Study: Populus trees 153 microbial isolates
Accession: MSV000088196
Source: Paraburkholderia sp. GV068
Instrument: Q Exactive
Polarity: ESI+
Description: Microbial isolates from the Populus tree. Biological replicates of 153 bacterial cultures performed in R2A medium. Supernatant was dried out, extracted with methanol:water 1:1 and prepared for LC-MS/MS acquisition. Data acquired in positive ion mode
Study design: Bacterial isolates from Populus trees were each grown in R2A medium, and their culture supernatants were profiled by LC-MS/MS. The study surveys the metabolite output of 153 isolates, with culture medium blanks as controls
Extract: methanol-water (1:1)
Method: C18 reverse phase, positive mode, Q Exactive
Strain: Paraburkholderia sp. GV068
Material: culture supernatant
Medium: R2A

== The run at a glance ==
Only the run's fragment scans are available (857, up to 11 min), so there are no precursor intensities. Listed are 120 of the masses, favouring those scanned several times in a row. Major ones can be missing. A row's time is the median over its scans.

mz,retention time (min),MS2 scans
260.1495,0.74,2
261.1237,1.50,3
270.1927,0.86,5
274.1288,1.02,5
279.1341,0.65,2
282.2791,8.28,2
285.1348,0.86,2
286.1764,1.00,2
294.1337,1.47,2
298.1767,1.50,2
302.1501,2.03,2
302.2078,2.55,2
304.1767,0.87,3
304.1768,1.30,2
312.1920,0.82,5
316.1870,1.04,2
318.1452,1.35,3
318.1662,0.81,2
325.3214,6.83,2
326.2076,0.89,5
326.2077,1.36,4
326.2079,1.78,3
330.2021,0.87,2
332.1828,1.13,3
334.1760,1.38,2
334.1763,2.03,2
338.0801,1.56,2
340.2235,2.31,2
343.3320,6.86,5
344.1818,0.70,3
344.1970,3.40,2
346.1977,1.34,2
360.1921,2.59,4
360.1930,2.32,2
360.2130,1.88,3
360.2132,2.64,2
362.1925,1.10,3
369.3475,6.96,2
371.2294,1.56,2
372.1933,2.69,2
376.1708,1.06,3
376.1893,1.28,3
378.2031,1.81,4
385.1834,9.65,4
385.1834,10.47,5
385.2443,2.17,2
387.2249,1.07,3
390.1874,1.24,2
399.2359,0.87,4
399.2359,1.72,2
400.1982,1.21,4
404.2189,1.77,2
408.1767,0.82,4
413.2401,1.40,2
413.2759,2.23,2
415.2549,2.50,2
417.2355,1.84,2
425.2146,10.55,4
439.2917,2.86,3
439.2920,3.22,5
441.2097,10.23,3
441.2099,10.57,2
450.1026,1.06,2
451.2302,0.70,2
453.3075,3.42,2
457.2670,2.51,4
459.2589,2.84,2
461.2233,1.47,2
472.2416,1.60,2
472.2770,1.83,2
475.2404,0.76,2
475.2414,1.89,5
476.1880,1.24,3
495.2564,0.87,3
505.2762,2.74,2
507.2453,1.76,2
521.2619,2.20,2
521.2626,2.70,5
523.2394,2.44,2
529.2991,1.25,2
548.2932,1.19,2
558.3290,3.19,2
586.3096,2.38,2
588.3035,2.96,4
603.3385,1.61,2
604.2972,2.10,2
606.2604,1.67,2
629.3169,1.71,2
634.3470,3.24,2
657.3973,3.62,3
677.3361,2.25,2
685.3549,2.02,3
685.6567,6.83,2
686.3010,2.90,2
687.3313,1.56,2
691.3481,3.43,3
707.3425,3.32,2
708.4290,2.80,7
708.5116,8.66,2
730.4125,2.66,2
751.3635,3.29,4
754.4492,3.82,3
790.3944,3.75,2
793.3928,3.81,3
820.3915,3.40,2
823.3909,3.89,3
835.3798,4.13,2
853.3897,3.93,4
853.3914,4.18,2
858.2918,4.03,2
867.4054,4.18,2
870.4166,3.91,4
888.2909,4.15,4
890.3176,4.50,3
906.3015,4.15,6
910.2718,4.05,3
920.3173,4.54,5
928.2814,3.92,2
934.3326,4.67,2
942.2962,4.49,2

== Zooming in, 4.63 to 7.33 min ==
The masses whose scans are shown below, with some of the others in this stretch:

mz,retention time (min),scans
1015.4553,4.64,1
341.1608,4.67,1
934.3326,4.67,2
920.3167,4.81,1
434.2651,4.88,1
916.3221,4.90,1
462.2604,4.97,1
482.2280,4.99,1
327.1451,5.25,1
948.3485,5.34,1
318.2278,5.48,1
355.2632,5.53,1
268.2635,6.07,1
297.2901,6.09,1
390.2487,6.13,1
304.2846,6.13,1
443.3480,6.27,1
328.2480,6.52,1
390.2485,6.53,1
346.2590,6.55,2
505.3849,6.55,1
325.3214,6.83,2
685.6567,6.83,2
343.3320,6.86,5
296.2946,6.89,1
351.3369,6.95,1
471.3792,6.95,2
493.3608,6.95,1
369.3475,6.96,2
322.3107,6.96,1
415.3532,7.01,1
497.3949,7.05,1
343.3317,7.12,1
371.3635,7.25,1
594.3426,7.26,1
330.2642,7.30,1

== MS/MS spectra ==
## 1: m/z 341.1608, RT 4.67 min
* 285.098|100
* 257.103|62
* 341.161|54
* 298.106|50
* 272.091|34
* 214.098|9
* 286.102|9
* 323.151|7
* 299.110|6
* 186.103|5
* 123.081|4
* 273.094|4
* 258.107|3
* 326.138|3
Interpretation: Best ion formula, uncertain: C18H21N4O3+.
Peak formulas, by exact mass: 341.161 = C18H21N4O3+ precursor; 323.151 = C18H19N4O2+; 298.106 = C15H14N4O3+•; 285.098 = C14H13N4O3+; 272.091 = C13H12N4O3+•; 257.103 = C13H13N4O2+; 214.098 = C12H12N3O+; 186.103 = C11H12N3+; 123.081 = C8H11O+

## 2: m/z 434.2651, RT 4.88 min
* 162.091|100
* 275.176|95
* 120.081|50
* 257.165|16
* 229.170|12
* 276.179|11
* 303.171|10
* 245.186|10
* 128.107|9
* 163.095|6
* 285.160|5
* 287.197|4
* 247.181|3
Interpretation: Ion C23H36N3O5+, likely [M+H]+ of C23H35N3O5; structure open.
Peak formulas, by exact mass: 303.171 = C17H23N2O3+; 285.160 = C17H21N2O2+; 275.176 = C16H23N2O2+; 257.165 = C16H21N2O+; 245.186 = C12H25N2O3+; 229.170 = C15H21N2+; 162.091 = C10H12NO+; 128.107 = C7H14NO+

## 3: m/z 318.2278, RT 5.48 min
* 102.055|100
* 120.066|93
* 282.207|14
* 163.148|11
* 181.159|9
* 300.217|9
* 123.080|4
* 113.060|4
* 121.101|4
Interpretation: Ion C16H32NO5+, likely [M+H]+ of C16H31NO5; structure open. Class: Carboxylic acids and derivatives.
Peak formulas, by exact mass: 300.217 = C16H30NO4+; 282.207 = C16H28NO3+; 181.159 = C12H21O+; 163.148 = C12H19+; 102.055 = C4H8NO2+

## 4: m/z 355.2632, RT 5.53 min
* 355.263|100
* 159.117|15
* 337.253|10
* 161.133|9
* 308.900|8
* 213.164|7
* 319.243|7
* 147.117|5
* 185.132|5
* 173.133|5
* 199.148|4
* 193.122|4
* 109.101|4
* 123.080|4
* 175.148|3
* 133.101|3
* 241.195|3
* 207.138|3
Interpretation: Ion formula C24H35O2+; adduct and structure open. Class: Steroids and steroid derivatives.
Peak formulas, by exact mass: 355.263 = C24H35O2+ precursor; 337.253 = C24H33O+; 319.243 = C24H31+; 241.195 = C18H25+; 213.164 = C16H21+; 207.138 = C13H19O2+; 199.148 = C15H19+; 193.122 = C12H17O2+; 185.132 = C14H17+; 175.148 = C13H19+; 173.133 = C13H17+; 161.133 = C12H17+; 159.117 = C12H15+; 147.117 = C11H15+; 133.101 = C10H13+; 123.080 = C8H11O+; 109.101 = C8H13+

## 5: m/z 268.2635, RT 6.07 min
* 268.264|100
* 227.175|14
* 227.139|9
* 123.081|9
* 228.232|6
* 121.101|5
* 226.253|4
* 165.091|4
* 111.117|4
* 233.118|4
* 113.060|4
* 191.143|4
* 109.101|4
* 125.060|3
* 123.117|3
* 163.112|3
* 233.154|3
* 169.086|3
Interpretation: Losses from the precursor: C2H2O to 226.253. Small ions: 123.117 C9H15+, 111.117 C8H15+, 109.101 C8H13+. Formula: undetermined. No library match.

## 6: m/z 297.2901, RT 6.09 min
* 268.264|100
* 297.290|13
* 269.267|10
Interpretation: Best ion formula, uncertain: C18H37N2O+.
Peak formulas, by exact mass: 297.290 = C18H37N2O+ precursor; 268.264 = C17H34NO+

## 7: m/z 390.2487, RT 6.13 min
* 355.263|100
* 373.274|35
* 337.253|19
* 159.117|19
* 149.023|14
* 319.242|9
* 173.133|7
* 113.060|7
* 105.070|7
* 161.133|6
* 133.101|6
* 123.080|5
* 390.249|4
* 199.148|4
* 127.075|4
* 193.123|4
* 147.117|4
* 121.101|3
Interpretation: Best ion formula, uncertain: C19H36NO7+. A better scan would help confirm this. Some main peaks are unassigned, so the spectrum may be mixed.

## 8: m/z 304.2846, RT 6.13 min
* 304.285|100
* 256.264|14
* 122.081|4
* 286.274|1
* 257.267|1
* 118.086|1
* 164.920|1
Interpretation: Tentatively N,N-bis(2-hydroxyethyl)tridecan-1-amine oxide, CCCCCCCCCCCCC[N+]([O-])(CCO)CCO or a related isomer (C17H37NO3, [M+H]+). Class: Organonitrogen compounds.
Peak formulas, by exact mass: 304.285 = C17H38NO3+ precursor; 286.274 = C17H36NO2+; 256.264 = C16H34NO+; 122.081 = C4H12NO3+; 118.086 = C5H12NO2+

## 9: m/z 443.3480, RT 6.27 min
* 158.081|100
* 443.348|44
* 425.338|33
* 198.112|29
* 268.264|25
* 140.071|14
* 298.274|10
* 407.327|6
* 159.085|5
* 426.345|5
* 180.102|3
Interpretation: Best ion formula, uncertain: C24H47N2O5+.
Peak formulas, by exact mass: 443.348 = C24H47N2O5+ precursor; 425.338 = C24H45N2O4+; 407.327 = C24H43N2O3+; 298.274 = C18H36NO2+; 268.264 = C17H34NO+; 198.112 = C10H16NO3+; 158.081 = C7H12NO3+; 140.071 = C7H10NO2+

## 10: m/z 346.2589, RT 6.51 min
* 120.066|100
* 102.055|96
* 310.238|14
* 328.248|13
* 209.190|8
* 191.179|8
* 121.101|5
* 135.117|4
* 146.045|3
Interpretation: Ion C18H36NO5+, likely [M+H]+ of C18H35NO5; structure open. Class: Carboxylic acids and derivatives.
Peak formulas, by exact mass: 328.248 = C18H34NO4+; 310.238 = C18H32NO3+; 209.190 = C14H25O+; 121.101 = C9H13+; 102.055 = C4H8NO2+

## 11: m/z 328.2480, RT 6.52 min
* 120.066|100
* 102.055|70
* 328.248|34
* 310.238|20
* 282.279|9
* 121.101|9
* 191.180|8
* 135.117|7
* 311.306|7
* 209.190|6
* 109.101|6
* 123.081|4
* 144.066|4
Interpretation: Elutes with scan 10, and together they fit one molecule, C18H35NO5, as [M+H]+ there and [M+H-H2O]+ here. Without that clue: Tentatively the lipid FA 14:1 amide of threonine (C18H33NO4, [M+H]+).
Peak formulas, by exact mass: 328.248 = C18H34NO4+ precursor; 310.238 = C18H32NO3+; 209.190 = C14H25O+; 191.180 = C14H23+; 135.117 = C10H15+; 121.101 = C9H13+; 109.101 = C8H13+; 102.055 = C4H8NO2+

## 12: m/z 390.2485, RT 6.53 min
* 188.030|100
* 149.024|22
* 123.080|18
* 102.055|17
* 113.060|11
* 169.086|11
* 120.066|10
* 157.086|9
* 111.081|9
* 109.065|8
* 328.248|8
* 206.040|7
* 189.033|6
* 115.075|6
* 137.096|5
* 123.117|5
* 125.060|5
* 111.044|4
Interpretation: Best ion formula, uncertain: C19H36NO7+. A better scan would help confirm this.

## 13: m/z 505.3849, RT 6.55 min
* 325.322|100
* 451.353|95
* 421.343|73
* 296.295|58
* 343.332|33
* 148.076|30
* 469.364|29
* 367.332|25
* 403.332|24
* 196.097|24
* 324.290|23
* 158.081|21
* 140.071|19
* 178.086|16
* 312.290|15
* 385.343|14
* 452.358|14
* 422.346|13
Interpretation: Ion C26H53N2O7+, likely [M+H]+ of C26H52N2O7; structure open.
Peak formulas, by exact mass: 469.364 = C26H49N2O5+; 451.353 = C26H47N2O4+; 421.343 = C25H45N2O3+; 403.332 = C25H43N2O2+; 385.343 = C22H45N2O3+; 367.332 = C22H43N2O2+; 343.332 = C20H43N2O2+; 325.322 = C20H41N2O+; 324.290 = C20H38NO2+; 312.290 = C19H38NO2+; 296.295 = C19H38NO+; 196.097 = C10H14NO3+; 178.086 = C10H12NO2+; 158.081 = C7H12NO3+; 148.076 = C9H10NO+; 140.071 = C7H10NO2+

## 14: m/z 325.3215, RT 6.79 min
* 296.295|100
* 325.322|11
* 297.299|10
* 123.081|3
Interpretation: Best ion formula, uncertain: C20H41N2O+.
Peak formulas, by exact mass: 325.322 = C20H41N2O+ precursor; 296.295 = C19H38NO+

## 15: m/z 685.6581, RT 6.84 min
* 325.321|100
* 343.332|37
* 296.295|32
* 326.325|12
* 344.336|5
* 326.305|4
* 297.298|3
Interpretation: Candidate ion formulas, none certain: C45H85N2O2+, score 0.32. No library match.

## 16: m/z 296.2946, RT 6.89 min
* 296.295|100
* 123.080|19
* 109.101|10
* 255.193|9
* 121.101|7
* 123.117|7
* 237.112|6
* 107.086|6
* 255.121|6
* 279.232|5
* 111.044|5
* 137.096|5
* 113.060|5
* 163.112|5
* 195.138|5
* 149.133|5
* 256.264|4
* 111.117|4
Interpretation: Best ion formula, uncertain: C19H38NO+.

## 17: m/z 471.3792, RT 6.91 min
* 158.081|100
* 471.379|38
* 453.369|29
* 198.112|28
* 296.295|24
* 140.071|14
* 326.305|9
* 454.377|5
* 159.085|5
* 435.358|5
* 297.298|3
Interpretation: Ion C26H51N2O5+, likely [M+H]+ of C26H50N2O5; structure open.
Peak formulas, by exact mass: 471.379 = C26H51N2O5+ precursor; 453.369 = C26H49N2O4+; 435.358 = C26H47N2O3+; 326.305 = C20H40NO2+; 296.295 = C19H38NO+; 198.112 = C10H16NO3+; 158.081 = C7H12NO3+; 140.071 = C7H10NO2+

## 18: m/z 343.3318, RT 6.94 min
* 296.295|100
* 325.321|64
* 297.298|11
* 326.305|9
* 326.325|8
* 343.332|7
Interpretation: Ion C20H43N2O2+, likely [M+H]+ of C20H42N2O2; structure open.
Peak formulas, by exact mass: 343.332 = C20H43N2O2+ precursor; 326.305 = C20H40NO2+; 325.321 = C20H41N2O+; 296.295 = C19H38NO+

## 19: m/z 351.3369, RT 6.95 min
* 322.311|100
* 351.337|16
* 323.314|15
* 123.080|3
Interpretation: Tentatively the lipid FA 19:2 amide of 1,3-diaminopropane (C22H42N2O, [M+H]+).
Peak formulas, by exact mass: 351.337 = C22H43N2O+ precursor; 322.311 = C21H40NO+

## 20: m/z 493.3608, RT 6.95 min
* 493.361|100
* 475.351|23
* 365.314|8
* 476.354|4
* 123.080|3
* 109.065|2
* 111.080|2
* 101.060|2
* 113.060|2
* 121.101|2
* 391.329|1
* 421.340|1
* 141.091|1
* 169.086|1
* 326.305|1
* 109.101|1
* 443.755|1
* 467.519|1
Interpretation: Elutes with scan 17, and together they fit one molecule, C26H50N2O5, as [M+H]+ there and [M+Na]+ here. So this ion is probably C26H50N2NaO5+.
Peak formulas, by exact mass: 493.361 = C26H50N2NaO5+ precursor; 475.351 = C26H48N2NaO4+; 421.340 = C23H46N2NaO3+; 391.329 = C22H44N2NaO2+; 365.314 = C20H42N2NaO2+; 326.305 = C20H40NO2+; 169.086 = C9H13O3+; 141.091 = C8H13O2+; 123.080 = C8H11O+; 121.101 = C9H13+; 113.060 = C6H9O2+; 111.080 = C7H11O+; 109.065 = C7H9O+; 101.060 = C5H9O2+

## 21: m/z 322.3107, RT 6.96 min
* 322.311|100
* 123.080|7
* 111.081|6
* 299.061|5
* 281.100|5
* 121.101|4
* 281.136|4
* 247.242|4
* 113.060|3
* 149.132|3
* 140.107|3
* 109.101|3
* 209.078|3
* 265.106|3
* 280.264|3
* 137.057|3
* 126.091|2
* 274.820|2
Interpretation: Ion C21H40NO+, likely [M+H]+ of C21H39NO; structure open.

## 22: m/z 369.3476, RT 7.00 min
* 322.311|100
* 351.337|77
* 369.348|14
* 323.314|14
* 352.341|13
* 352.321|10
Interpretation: Ion C22H45N2O2+, likely [M+H]+ of C22H44N2O2; structure open.
Peak formulas, by exact mass: 369.348 = C22H45N2O2+ precursor; 352.321 = C22H42NO2+; 351.337 = C22H43N2O+; 322.311 = C21H40NO+

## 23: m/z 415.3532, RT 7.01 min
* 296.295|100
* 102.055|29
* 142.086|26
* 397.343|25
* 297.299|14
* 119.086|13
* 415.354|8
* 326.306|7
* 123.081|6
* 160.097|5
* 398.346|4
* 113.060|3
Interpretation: Best ion formula, uncertain: C23H47N2O4+.
Peak formulas, by exact mass: 415.354 = C23H47N2O4+ precursor; 397.343 = C23H45N2O3+; 326.306 = C20H40NO2+; 296.295 = C19H38NO+; 160.097 = C7H14NO3+; 142.086 = C7H12NO2+; 123.081 = C8H11O+; 119.086 = C9H11+; 102.055 = C4H8NO2+

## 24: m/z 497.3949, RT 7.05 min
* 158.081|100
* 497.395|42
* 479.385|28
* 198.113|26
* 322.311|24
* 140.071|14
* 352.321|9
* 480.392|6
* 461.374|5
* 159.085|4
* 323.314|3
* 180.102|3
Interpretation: Ion C28H53N2O5+, likely [M+H]+ of C28H52N2O5; structure open.
Peak formulas, by exact mass: 497.395 = C28H53N2O5+ precursor; 479.385 = C28H51N2O4+; 461.374 = C28H49N2O3+; 352.321 = C22H42NO2+; 322.311 = C21H40NO+; 198.113 = C10H16NO3+; 158.081 = C7H12NO3+; 140.071 = C7H10NO2+

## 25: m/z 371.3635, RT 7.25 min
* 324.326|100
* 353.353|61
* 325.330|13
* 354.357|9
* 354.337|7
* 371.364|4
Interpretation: Ion C22H47N2O2+, likely [M+H]+ of C22H46N2O2; structure open.
Peak formulas, by exact mass: 371.364 = C22H47N2O2+ precursor; 354.337 = C22H44NO2+; 353.353 = C22H45N2O+; 324.326 = C21H42NO+

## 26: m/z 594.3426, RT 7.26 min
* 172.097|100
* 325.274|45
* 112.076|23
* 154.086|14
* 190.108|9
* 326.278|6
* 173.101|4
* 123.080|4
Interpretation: Small ions: 172.097 C8H14NO3+, 154.086 C8H12NO2+, 112.076 C6H10NO+. Formula: undetermined. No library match.

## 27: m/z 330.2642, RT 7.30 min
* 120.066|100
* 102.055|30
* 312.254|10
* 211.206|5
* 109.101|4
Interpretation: Ion C18H36NO4+, likely [M+H]+ of C18H35NO4; structure open. Class: Carboxylic acids and derivatives.
Ranked candidates for C18H35NO4 [M+H]+: Thr-C14:0, CCCCCCCCCCCCCC(=O)NC(C(=O)O)C(C)O 0.19; other 0.81
Peak formulas, by exact mass: 312.254 = C18H34NO3+; 211.206 = C14H27O+; 109.101 = C8H13+; 102.055 = C4H8NO2+

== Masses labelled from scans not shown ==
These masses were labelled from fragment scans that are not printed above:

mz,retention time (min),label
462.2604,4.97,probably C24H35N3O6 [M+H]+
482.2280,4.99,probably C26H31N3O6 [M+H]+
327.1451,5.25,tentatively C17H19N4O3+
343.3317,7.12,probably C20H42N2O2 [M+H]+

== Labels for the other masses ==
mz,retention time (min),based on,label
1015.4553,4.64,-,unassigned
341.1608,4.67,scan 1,tentatively C18H21N4O3+
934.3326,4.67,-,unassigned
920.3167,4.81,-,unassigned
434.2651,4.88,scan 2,probably C23H35N3O5 [M+H]+
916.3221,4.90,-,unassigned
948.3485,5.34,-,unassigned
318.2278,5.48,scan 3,probably C16H31NO5 [M+H]+
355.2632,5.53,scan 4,C24H35O2+
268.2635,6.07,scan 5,unassigned
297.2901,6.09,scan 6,tentatively C18H37N2O+
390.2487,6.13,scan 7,tentatively C19H36NO7+ (the spectrum may be mixed)
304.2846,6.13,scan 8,"tentatively N,N-bis(2-hydroxyethyl)tridecan-1-amine oxide or an isomer, C17H37NO3 [M+H]+, usually a lab contaminant"
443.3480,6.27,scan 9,tentatively C24H47N2O5+
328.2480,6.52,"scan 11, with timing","tentatively FA 14:1 amide of threonine, C18H33NO4 [M+H]+, though it may just be [M+H-H2O]+ of the molecule that gives 346.2590 (C18H35NO5)"
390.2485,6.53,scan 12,tentatively C19H36NO7+
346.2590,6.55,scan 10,probably C18H35NO5 [M+H]+
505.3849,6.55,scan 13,probably C26H52N2O7 [M+H]+
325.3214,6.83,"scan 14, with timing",probably [M+H-H2O]+ of the molecule that gives 343.3320 (C20H42N2O2)
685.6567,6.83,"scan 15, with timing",probably [2M+H]+ of the molecule that gives 343.3320 (C20H42N2O2)
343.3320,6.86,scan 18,probably C20H42N2O2 [M+H]+
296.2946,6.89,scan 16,tentatively C19H38NO+
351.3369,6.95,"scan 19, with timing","tentatively FA 19:2 amide of 1,3-diaminopropane, C22H42N2O [M+H]+, though it may just be [M+H-H2O]+ of the molecule that gives 369.3475 (C22H44N2O2)"
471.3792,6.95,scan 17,probably C26H50N2O5 [M+H]+
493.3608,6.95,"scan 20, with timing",probably [M+Na]+ of the molecule that gives 471.3792 (C26H50N2O5)
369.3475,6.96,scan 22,probably C22H44N2O2 [M+H]+
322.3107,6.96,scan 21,probably C21H39NO [M+H]+
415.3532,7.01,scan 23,tentatively C23H47N2O4+
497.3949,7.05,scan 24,probably C28H52N2O5 [M+H]+
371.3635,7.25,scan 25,probably C22H46N2O2 [M+H]+
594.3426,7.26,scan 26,unassigned
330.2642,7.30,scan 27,probably C18H35NO4 [M+H]+

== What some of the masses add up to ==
- At 6.86 min, 3 masses probably come from one molecule, C20H42N2O2: 343.3320 [M+H]+, 325.3214 [M+H-H2O]+ and 685.6567 [2M+H]+.
- At 6.95 min, 2 masses probably come from one molecule, C26H50N2O5: 471.3792 [M+H]+ and 493.3608 [M+Na]+.